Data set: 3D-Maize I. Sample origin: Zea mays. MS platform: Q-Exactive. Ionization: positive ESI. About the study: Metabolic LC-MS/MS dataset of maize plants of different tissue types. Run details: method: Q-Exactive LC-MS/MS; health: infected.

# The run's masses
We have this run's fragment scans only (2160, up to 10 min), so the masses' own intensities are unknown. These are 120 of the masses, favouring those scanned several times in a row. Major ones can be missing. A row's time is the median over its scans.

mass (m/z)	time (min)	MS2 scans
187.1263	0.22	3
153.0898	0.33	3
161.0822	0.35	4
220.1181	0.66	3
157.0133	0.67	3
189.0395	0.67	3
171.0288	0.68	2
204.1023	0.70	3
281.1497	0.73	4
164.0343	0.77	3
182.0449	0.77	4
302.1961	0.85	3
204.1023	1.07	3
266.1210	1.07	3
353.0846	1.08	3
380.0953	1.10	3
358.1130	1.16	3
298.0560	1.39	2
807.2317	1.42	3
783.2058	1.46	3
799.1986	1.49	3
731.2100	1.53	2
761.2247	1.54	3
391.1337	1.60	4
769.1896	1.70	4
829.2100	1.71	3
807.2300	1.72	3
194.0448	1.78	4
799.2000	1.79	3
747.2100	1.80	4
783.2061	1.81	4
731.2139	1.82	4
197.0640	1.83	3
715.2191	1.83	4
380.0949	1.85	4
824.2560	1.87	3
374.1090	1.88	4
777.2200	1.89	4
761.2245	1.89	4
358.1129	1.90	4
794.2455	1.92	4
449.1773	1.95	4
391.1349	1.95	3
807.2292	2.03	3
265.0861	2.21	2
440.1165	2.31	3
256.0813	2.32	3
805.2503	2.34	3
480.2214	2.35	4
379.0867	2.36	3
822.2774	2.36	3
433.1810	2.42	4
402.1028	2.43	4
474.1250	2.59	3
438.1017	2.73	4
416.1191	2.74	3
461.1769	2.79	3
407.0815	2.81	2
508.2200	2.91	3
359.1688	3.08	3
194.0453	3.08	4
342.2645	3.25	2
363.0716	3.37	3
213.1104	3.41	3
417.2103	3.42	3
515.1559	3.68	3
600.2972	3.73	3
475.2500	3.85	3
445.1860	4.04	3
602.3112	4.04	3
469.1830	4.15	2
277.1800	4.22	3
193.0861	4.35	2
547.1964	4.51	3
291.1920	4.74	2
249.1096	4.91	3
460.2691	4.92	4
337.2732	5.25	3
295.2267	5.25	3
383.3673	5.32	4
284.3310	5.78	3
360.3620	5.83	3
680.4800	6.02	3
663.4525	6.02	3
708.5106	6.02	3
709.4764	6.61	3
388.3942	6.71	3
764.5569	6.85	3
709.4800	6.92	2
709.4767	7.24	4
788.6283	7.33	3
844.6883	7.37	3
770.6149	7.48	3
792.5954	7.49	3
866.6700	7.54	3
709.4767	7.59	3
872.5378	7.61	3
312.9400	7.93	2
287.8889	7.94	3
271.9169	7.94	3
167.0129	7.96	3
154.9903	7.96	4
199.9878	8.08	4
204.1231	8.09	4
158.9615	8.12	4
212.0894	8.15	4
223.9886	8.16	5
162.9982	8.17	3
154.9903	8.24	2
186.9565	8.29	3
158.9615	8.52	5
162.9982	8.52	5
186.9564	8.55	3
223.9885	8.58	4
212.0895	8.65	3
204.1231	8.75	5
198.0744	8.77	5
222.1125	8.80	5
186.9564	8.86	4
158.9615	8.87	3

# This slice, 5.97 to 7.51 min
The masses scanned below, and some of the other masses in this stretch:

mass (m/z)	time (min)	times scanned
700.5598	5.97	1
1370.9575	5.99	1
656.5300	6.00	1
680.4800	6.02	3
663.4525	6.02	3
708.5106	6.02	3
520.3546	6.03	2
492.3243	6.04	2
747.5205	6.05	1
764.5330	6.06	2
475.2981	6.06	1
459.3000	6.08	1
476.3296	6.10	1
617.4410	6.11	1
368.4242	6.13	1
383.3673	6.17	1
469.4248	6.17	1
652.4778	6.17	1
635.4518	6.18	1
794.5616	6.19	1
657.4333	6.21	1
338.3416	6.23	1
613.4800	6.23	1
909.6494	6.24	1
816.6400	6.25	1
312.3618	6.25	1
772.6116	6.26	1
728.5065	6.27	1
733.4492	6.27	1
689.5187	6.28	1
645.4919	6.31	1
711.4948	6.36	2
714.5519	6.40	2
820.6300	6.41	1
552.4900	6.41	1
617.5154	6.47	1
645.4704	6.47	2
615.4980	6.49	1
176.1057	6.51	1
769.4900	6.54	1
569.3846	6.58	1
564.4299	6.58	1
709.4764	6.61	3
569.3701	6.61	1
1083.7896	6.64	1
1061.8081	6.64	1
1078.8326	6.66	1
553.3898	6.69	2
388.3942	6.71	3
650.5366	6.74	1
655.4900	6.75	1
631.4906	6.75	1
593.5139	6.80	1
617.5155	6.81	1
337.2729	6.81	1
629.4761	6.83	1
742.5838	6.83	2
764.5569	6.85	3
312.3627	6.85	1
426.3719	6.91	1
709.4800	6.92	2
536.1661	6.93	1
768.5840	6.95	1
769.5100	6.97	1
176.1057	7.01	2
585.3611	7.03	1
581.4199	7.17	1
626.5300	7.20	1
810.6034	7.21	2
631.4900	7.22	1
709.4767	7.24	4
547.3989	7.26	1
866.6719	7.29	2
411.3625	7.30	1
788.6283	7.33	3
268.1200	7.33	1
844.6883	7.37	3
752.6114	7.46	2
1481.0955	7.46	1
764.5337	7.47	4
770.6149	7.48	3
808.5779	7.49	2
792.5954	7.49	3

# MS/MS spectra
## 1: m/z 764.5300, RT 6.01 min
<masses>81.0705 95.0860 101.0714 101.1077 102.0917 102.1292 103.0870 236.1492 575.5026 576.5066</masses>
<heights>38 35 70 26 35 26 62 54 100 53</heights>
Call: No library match. Formula: undetermined. Low-mass fragments fit 103.0870 C4H11N2O+, 101.1077 C5H13N2+, 101.0714 C4H9N2O+, 95.0860 C7H11+, 81.0705 C6H9+.

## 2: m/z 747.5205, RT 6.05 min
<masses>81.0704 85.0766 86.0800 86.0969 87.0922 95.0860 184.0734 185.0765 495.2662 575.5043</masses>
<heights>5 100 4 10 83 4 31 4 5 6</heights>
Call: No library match. Formula: undetermined. Low-mass fragments fit 87.0922 C4H11N2+, 86.0969 C5H12N+, 85.0766 C4H9N2+.

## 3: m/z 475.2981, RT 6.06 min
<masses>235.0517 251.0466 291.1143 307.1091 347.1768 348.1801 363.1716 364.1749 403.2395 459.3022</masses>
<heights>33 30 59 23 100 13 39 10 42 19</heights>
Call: Likely formula C28H43O4P ([M+H]+, ion C28H44O4P+).

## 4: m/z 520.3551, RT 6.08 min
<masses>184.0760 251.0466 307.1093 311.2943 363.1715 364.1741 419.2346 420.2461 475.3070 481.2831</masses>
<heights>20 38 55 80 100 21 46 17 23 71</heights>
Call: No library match. Formula: undetermined.

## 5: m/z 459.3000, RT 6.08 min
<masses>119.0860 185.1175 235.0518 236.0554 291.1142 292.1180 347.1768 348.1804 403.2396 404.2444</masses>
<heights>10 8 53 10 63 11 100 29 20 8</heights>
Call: Likely formula C28H43O3P ([M+H]+, ion C28H44O3P+). Class: Benzene and substituted derivatives.
Ranked candidates for C28H43O3P [M+H]+: 49% bis(2,4-ditert-butylphenyl) hydrogen phosphite, CC(C)(C)c1ccc(OP(O)Oc2ccc(C(C)(C)C)cc2C(C)(C)C)c(C(C)(C)C)c1 | 3% bis(3,5-ditert-butylphenyl) hydrogen phosphite, CC(C)(C)c1cc(OP(O)Oc2cc(C(C)(C)C)cc(C(C)(C)C)c2)cc(C(C)(C)C)c1 | 3% bis(3,4-ditert-butylphenyl) hydrogen phosphite, CC(C)(C)c1ccc(OP(O)Oc2ccc(C(C)(C)C)c(C(C)(C)C)c2)cc1C(C)(C)C | 45% not listed

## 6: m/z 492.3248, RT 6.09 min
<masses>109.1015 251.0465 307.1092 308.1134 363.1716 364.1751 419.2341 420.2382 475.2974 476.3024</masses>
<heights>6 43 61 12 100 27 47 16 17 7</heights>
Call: Appears at about the same time as scan 3, and together they fit one molecule, C28H43O4P, as [M+H]+ there and [M+NH4]+ here. [M+NH4]+ of C28H43O4P; best candidate, uncertain: bis(2,4-ditert-butylphenyl) hydrogen phosphate, CC(C)(C)c1ccc(OP(=O)(O)Oc2ccc(C(C)(C)C)cc2C(C)(C)C)c(C(C)(C)C)c1. Class: Organic phosphoric acids and derivatives.
Ranked candidates for C28H43O4P [M+NH4]+: 63% bis(2,4-ditert-butylphenyl) hydrogen phosphate, CC(C)(C)c1ccc(OP(=O)(O)Oc2ccc(C(C)(C)C)cc2C(C)(C)C)c(C(C)(C)C)c1 | 4% bis(2,6-ditert-butylphenyl) hydrogen phosphate, CC(C)(C)c1cccc(C(C)(C)C)c1OP(=O)(O)Oc1c(C(C)(C)C)cccc1C(C)(C)C | 3% bis(3,5-ditert-butylphenyl) hydrogen phosphate, CC(C)(C)c1cc(OP(=O)(O)Oc2cc(C(C)(C)C)cc(C(C)(C)C)c2)cc(C(C)(C)C)c1 | 30% not listed

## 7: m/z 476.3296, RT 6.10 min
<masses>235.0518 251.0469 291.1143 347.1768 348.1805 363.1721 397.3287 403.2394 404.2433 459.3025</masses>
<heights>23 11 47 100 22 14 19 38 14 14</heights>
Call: Elutes with scan 5, and together they fit one molecule, C28H43O3P, as [M+H]+ there and [M+NH4]+ here. That would make the ion C28H47NO3P+.
Ranked candidates for C28H43O3P [M+NH4]+: 28% bis(2,4-ditert-butylphenyl) hydrogen phosphite, CC(C)(C)c1ccc(OP(O)Oc2ccc(C(C)(C)C)cc2C(C)(C)C)c(C(C)(C)C)c1 | 72% not listed

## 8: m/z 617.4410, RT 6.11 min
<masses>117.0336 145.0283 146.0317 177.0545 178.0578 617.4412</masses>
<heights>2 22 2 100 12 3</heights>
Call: Tentatively COc1cc(C=CC(=O)OCC2COC(=O)CCCCCCCCCCCCCCCCCCCCCCCO2)ccc1O or a related isomer (C37H60O7, [M+H]+).
Ranked candidates: 32% COc1cc(C=CC(=O)OCC2COC(=O)CCCCCCCCCCCCCCCCCCCCCCCO2)ccc1O as [M+H]+ | 9% COc1cc(C=CC(=O)OCCCCCCCCCCCCCCCCCCCCCCCC(=O)OCC(O)CO)ccc1O as [M+H-H2O]+ | 59% not listed

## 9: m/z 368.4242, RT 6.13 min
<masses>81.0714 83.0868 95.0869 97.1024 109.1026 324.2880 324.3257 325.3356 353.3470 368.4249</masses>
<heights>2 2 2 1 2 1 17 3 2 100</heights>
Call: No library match. Formula: undetermined. Low-mass fragments fit 109.1026 C8H13+, 97.1024 C7H13+, 83.0868 C6H11+.

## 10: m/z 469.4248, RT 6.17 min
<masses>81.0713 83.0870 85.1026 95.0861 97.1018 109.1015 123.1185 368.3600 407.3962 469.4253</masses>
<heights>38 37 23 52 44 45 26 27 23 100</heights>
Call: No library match. Formula: undetermined. Low-mass fragments fit 109.1015 C8H13+, 97.1018 C7H13+, 95.0861 C7H11+.

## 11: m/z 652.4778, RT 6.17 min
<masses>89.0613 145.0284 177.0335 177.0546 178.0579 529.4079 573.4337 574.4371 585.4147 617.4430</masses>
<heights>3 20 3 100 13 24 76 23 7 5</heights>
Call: Ion formula C37H66NO8+; adduct and structure open. A better scan would help confirm this.

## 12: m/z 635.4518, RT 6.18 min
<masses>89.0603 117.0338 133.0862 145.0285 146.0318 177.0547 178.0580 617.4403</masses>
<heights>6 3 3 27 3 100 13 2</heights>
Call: Tentatively COc1cc(C=CC(=O)OCCCCCCCCCCCCCCCCCCCCCCCC(=O)OCC(O)CO)ccc1O or a related isomer (C37H62O8, [M+H]+). Class: Cinnamic acids and derivatives.
Ranked candidates for C37H62O8 [M+H]+: 24% COc1cc(C=CC(=O)OCCCCCCCCCCCCCCCCCCCCCCCC(=O)OCC(O)CO)ccc1O | 3% COc1cc(C=CC(=O)OCC(O)COC(=O)CCCCCCCCCCCCCCCCCCCCCCCO)ccc1O (in silico) | 73% not listed

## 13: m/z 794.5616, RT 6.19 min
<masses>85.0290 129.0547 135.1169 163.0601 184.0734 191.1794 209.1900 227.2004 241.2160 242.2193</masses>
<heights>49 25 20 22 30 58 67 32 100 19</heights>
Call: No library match. Formula: undetermined. Low-mass fragments fit 135.1169 C10H15+, 85.0290 C4H5O2+.

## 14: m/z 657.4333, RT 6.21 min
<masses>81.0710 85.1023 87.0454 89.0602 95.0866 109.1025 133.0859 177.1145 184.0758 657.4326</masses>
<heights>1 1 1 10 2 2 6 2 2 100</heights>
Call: Elutes with scan 12, and together they fit one molecule, C37H62O8, as [M+H]+ there and [M+Na]+ here. So this ion is probably C37H62NaO8+.

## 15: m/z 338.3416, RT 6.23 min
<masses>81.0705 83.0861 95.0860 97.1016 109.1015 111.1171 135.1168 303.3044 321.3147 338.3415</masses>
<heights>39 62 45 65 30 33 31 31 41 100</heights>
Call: Likely formula C22H43NO ([M+H]+, ion C22H44NO+). Class: Fatty Acyls.

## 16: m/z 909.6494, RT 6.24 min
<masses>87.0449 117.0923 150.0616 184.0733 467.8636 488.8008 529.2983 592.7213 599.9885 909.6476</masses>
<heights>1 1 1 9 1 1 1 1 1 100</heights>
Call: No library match. Formula: undetermined. Low-mass fragments fit 117.0923 C6H13O2+, 87.0449 C4H7O2+.

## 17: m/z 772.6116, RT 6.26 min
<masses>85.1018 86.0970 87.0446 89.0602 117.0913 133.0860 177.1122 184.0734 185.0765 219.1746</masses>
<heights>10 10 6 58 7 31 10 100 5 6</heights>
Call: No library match. Formula: undetermined. Low-mass fragments fit 89.0602 C4H9O2+, 87.0446 C4H7O2+, 86.0970 C5H12N+, 85.1018 C6H13+.

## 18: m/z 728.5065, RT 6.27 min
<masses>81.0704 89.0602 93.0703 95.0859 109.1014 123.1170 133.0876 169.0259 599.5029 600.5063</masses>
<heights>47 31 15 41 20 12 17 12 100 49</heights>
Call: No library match. Formula: undetermined. Low-mass fragments fit 109.1014 C8H13+, 95.0859 C7H11+, 93.0703 C7H9+, 89.0602 C4H9O2+, 81.0704 C6H9+.

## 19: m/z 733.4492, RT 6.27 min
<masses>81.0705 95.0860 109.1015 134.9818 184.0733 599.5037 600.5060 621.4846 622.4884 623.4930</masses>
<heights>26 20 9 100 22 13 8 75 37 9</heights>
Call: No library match. Formula: undetermined. Low-mass fragments fit 109.1015 C8H13+, 95.0860 C7H11+, 81.0705 C6H9+.

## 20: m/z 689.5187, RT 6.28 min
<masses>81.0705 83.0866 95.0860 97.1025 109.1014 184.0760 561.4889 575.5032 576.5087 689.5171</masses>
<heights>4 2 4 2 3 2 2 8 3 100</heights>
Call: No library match. Formula: undetermined. Low-mass fragments fit 109.1014 C8H13+, 97.1025 C7H13+, 95.0860 C7H11+, 83.0866 C6H11+, 81.0705 C6H9+.

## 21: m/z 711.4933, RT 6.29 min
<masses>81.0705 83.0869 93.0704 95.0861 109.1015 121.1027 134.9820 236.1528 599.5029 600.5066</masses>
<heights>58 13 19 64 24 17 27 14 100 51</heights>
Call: Likely CCCCCC=CCC=CCCCCCCCC(=O)OCC(COP(=O)(O)OC)OC(=O)CCCCCCCC=CCC=CCCCCC or a close isomer (C40H71O8P, [M+H]+).
Ranked candidates for C40H71O8P [M+H]+: 21% CCCCCC=CCC=CCCCCCCCC(=O)OCC(COP(=O)(O)OC)OC(=O)CCCCCCCC=CCC=CCCCCC | 79% not listed

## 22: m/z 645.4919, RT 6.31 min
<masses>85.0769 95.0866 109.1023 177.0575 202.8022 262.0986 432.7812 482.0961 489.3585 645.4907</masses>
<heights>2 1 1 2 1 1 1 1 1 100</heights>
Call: Ion formula C34H70NaO9+; adduct and structure open. This ion alone may not settle the call.

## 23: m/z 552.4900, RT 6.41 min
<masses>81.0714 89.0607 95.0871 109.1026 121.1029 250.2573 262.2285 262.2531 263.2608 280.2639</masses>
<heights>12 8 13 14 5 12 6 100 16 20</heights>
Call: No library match. Formula: undetermined. Low-mass fragments fit 109.1026 C8H13+, 89.0607 C4H9O2+.

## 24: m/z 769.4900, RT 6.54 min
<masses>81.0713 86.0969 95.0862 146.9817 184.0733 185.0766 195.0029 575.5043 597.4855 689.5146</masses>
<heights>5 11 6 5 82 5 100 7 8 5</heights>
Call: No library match. Formula: undetermined. Low-mass fragments fit 95.0862 C7H11+, 86.0969 C5H12N+.

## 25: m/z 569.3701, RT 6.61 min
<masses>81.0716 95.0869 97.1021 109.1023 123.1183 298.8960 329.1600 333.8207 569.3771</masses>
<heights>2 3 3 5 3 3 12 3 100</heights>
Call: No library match. Candidate ion formulas, none certain: C31H53O9+, score 0.20. Low-mass fragments fit 123.1183 C9H15+, 109.1023 C8H13+, 97.1021 C7H13+, 95.0869 C7H11+.

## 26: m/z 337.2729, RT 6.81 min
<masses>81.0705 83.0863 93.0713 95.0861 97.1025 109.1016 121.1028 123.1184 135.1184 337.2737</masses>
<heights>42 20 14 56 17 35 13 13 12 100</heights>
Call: A weak lead: MG 18:2, C21H38O4, [M+H-H2O]+.

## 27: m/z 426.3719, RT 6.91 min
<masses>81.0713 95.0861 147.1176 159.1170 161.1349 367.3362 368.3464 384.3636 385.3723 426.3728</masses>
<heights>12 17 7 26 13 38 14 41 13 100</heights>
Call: Best ion formula, uncertain: C29H48NO+. Class: Steroids and steroid derivatives.
Ranked candidates: 7% CC(=O)NC1CCC2(C)C(=CC=C3C2CCC2(C)C3CCC2C(C)CCCC(C)C)C1 as [M+H]+ | 4% CC(=O)NC1CC2C3CCC(C(C)CCCC(C)C)C3(C)CCC2C2(C)CCC(O)CC12O as [M+H-2H2O]+ | 89% not listed

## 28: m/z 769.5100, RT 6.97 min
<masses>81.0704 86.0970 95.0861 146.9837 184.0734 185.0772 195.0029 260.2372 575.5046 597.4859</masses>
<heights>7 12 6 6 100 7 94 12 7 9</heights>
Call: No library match. Formula: undetermined. Low-mass fragments fit 95.0861 C7H11+, 86.0970 C5H12N+, 81.0704 C6H9+.

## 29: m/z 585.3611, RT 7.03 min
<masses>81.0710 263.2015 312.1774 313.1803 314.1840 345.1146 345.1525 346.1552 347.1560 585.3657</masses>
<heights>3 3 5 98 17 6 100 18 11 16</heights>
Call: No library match. Formula: undetermined.

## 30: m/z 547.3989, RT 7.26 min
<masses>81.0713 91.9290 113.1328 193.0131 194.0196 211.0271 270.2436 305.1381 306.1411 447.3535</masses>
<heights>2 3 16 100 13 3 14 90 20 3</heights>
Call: Likely formula C33H54O6 ([M+H]+, ion C33H55O6+). Class: Benzene and substituted derivatives.
Ranked candidates for C33H54O6 [M+H]+: 27% Tris(2-ethylhexyl)trimellitate, CCCCC(CC)COC(=O)c1ccc(C(=O)OCC(CC)CCCC)c(C(=O)OCC(CC)CCCC)c1 | 19% trioctyl benzene-1,2,4-tricarboxylate, CCCCCCCCOC(=O)c1ccc(C(=O)OCCCCCCCC)c(C(=O)OCCCCCCCC)c1 | 5% tris(6-methylheptyl) benzene-1,2,4-tricarboxylate, CC(C)CCCCCOC(=O)c1ccc(C(=O)OCCCCCC(C)C)c(C(=O)OCCCCCC(C)C)c1 | 4% trioctan-2-yl benzene-1,2,4-tricarboxylate, CCCCCCC(C)OC(=O)c1ccc(C(=O)OC(C)CCCCCC)c(C(=O)OC(C)CCCCCC)c1 | 45% not listed

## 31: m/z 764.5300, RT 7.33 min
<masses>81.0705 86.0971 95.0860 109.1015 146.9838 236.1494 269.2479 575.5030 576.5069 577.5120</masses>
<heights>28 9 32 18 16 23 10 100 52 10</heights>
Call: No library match. Formula: undetermined. Low-mass fragments fit 109.1015 C8H13+, 95.0860 C7H11+, 86.0971 C5H12N+, 81.0705 C6H9+.

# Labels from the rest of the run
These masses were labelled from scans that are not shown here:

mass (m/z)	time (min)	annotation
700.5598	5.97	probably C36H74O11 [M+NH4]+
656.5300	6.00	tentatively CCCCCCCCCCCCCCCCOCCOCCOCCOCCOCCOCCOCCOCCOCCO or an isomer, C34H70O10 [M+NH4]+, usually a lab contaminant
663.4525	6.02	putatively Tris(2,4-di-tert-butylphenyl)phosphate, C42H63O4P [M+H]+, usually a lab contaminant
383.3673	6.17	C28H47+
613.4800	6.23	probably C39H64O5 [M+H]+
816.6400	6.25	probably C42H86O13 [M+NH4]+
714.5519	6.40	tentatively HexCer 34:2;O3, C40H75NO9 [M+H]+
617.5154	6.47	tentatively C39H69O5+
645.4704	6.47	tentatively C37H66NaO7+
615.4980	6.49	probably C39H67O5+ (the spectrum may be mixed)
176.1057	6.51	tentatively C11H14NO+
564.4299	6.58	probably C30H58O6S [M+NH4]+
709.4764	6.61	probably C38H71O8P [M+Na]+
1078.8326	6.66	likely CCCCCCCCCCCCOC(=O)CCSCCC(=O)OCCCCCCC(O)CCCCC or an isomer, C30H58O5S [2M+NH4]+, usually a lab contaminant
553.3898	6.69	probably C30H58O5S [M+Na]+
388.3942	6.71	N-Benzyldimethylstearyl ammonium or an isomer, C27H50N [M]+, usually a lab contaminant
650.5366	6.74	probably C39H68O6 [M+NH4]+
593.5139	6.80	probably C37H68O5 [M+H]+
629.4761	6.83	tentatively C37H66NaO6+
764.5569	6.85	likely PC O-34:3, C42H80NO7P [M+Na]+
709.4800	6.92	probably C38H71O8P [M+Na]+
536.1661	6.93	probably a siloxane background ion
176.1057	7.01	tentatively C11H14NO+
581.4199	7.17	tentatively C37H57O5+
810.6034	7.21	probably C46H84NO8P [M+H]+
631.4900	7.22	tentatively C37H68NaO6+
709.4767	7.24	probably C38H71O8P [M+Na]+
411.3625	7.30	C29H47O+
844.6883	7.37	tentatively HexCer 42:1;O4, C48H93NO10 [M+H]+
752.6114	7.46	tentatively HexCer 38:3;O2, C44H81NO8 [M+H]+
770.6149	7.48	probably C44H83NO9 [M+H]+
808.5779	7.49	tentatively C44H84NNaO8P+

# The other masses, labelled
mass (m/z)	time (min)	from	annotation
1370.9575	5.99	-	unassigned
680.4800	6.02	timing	probably [M+NH4]+ of the molecule that gives 663.4525 (putatively Tris(2,4-di-tert-butylphenyl)phosphate), usually a lab contaminant
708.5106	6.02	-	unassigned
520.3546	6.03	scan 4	unassigned
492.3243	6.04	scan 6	tentatively bis(2,4-ditert-butylphenyl) hydrogen phosphate, C28H43O4P [M+NH4]+, usually a lab contaminant
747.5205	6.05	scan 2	unassigned
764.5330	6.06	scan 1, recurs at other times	unassigned (perhaps background, or a peak's tail)
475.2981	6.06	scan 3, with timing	probably [M+H]+ of the molecule that gives 492.3243 (C28H43O4P), usually a lab contaminant
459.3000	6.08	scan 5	probably C28H43O3P [M+H]+
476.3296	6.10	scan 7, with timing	probably [M+NH4]+ of the molecule that gives 459.3000 (C28H43O3P)
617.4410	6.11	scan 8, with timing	tentatively COc1cc(C=CC(=O)OCC2COC(=O)CCCCCCCCCCCCCCCCCCCCCCCO2)ccc1O or an isomer, C37H60O7 [M+H]+, though it may just be [M+H-H2O]+ of the molecule that gives 635.4518 (C37H62O8)
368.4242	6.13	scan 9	unassigned
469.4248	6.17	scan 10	unassigned
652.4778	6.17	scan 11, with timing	probably [M+NH4]+ of the molecule that gives 635.4518 (C37H62O8)
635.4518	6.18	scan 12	tentatively COc1cc(C=CC(=O)OCCCCCCCCCCCCCCCCCCCCCCCC(=O)OCC(O)CO)ccc1O or an isomer, C37H62O8 [M+H]+
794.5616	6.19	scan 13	unassigned
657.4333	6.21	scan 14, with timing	probably [M+Na]+ of the molecule that gives 635.4518 (C37H62O8)
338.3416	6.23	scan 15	probably C22H43NO [M+H]+
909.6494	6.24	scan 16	unassigned
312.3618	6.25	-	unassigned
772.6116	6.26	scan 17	unassigned
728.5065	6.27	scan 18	unassigned
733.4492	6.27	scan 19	unassigned
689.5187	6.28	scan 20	unassigned
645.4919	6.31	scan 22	probably C34H70NaO9+
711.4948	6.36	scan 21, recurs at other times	likely CCCCCC=CCC=CCCCCCCCC(=O)OCC(COP(=O)(O)OC)OC(=O)CCCCCCCC=CCC=CCCCCC or an isomer, C40H71O8P [M+H]+ (perhaps background, or a peak's tail)
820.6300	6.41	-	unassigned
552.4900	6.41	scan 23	unassigned
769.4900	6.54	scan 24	unassigned
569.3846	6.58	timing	probably [M+Na]+ of the molecule that gives 564.4299 (C30H58O6S)
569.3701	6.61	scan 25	unassigned
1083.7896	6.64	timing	probably [2M+Na]+ of the molecule that gives 1078.8326 (likely CCCCCCCCCCCCOC(=O)CCSCCC(=O)OCCCCCCC(O)CCCCC or an isomer), usually a lab contaminant
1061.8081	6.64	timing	probably [2M+H]+ of the molecule that gives 1078.8326 (likely CCCCCCCCCCCCOC(=O)CCSCCC(=O)OCCCCCCC(O)CCCCC or an isomer), usually a lab contaminant
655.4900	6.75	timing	probably [M+Na]+ of the molecule that gives 650.5366 (C39H68O6)
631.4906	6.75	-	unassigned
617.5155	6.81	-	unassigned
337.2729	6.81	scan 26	tentatively MG 18:2, C21H38O4 [M+H-H2O]+
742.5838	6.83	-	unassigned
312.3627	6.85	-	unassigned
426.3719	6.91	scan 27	tentatively C29H48NO+
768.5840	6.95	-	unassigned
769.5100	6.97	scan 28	unassigned
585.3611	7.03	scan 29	unassigned
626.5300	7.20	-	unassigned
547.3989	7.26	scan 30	probably C33H54O6 [M+H]+
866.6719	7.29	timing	probably [M+Na]+ of the molecule that gives 844.6883 (tentatively HexCer 42:1;O4)
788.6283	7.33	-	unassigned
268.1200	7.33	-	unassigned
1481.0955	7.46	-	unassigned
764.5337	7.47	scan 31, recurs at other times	unassigned (perhaps background, or a peak's tail)
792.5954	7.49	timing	probably [M+Na]+ of the molecule that gives 770.6149 (C44H83NO9)

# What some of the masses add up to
- At 6.02 min, 2 masses probably come from one molecule, putatively Tris(2,4-di-tert-butylphenyl)phosphate (C42H63O4P), usually a lab contaminant: 663.4525 [M+H]+ and 680.4800 [M+NH4]+.
- At 6.04 min, 2 masses probably come from one molecule, tentatively bis(2,4-ditert-butylphenyl) hydrogen phosphate (C28H43O4P), usually a lab contaminant: 492.3243 [M+NH4]+ and 475.2981 [M+H]+.
- At 6.08 min, 2 masses probably come from one molecule, C28H43O3P: 459.3000 [M+H]+ and 476.3296 [M+NH4]+.
- At 6.18 min, 3 masses probably come from one molecule, tentatively COc1cc(C=CC(=O)OCCCCCCCCCCCCCCCCCCCCCCCC(=O)OCC(O)CO)ccc1O or an isomer (C37H62O8): 635.4518 [M+H]+, 657.4333 [M+Na]+ and 652.4778 [M+NH4]+.
- At 6.58 min, 2 masses probably come from one molecule, C30H58O6S: 564.4299 [M+NH4]+ and 569.3846 [M+Na]+.
- At 6.66 min, 3 masses probably come from one molecule, likely CCCCCCCCCCCCOC(=O)CCSCCC(=O)OCCCCCCC(O)CCCCC or an isomer (C30H58O5S), usually a lab contaminant: 1078.8326 [2M+NH4]+, 1061.8081 [2M+H]+ and 1083.7896 [2M+Na]+.
- At 6.74 min, 2 masses probably come from one molecule, C39H68O6: 650.5366 [M+NH4]+ and 655.4900 [M+Na]+.
- At 7.37 min, 2 masses probably come from one molecule, tentatively HexCer 42:1;O4 (C48H93NO10): 844.6883 [M+H]+ and 866.6719 [M+Na]+.
- At 7.48 min, 2 masses probably come from one molecule, C44H83NO9: 770.6149 [M+H]+ and 792.5954 [M+Na]+.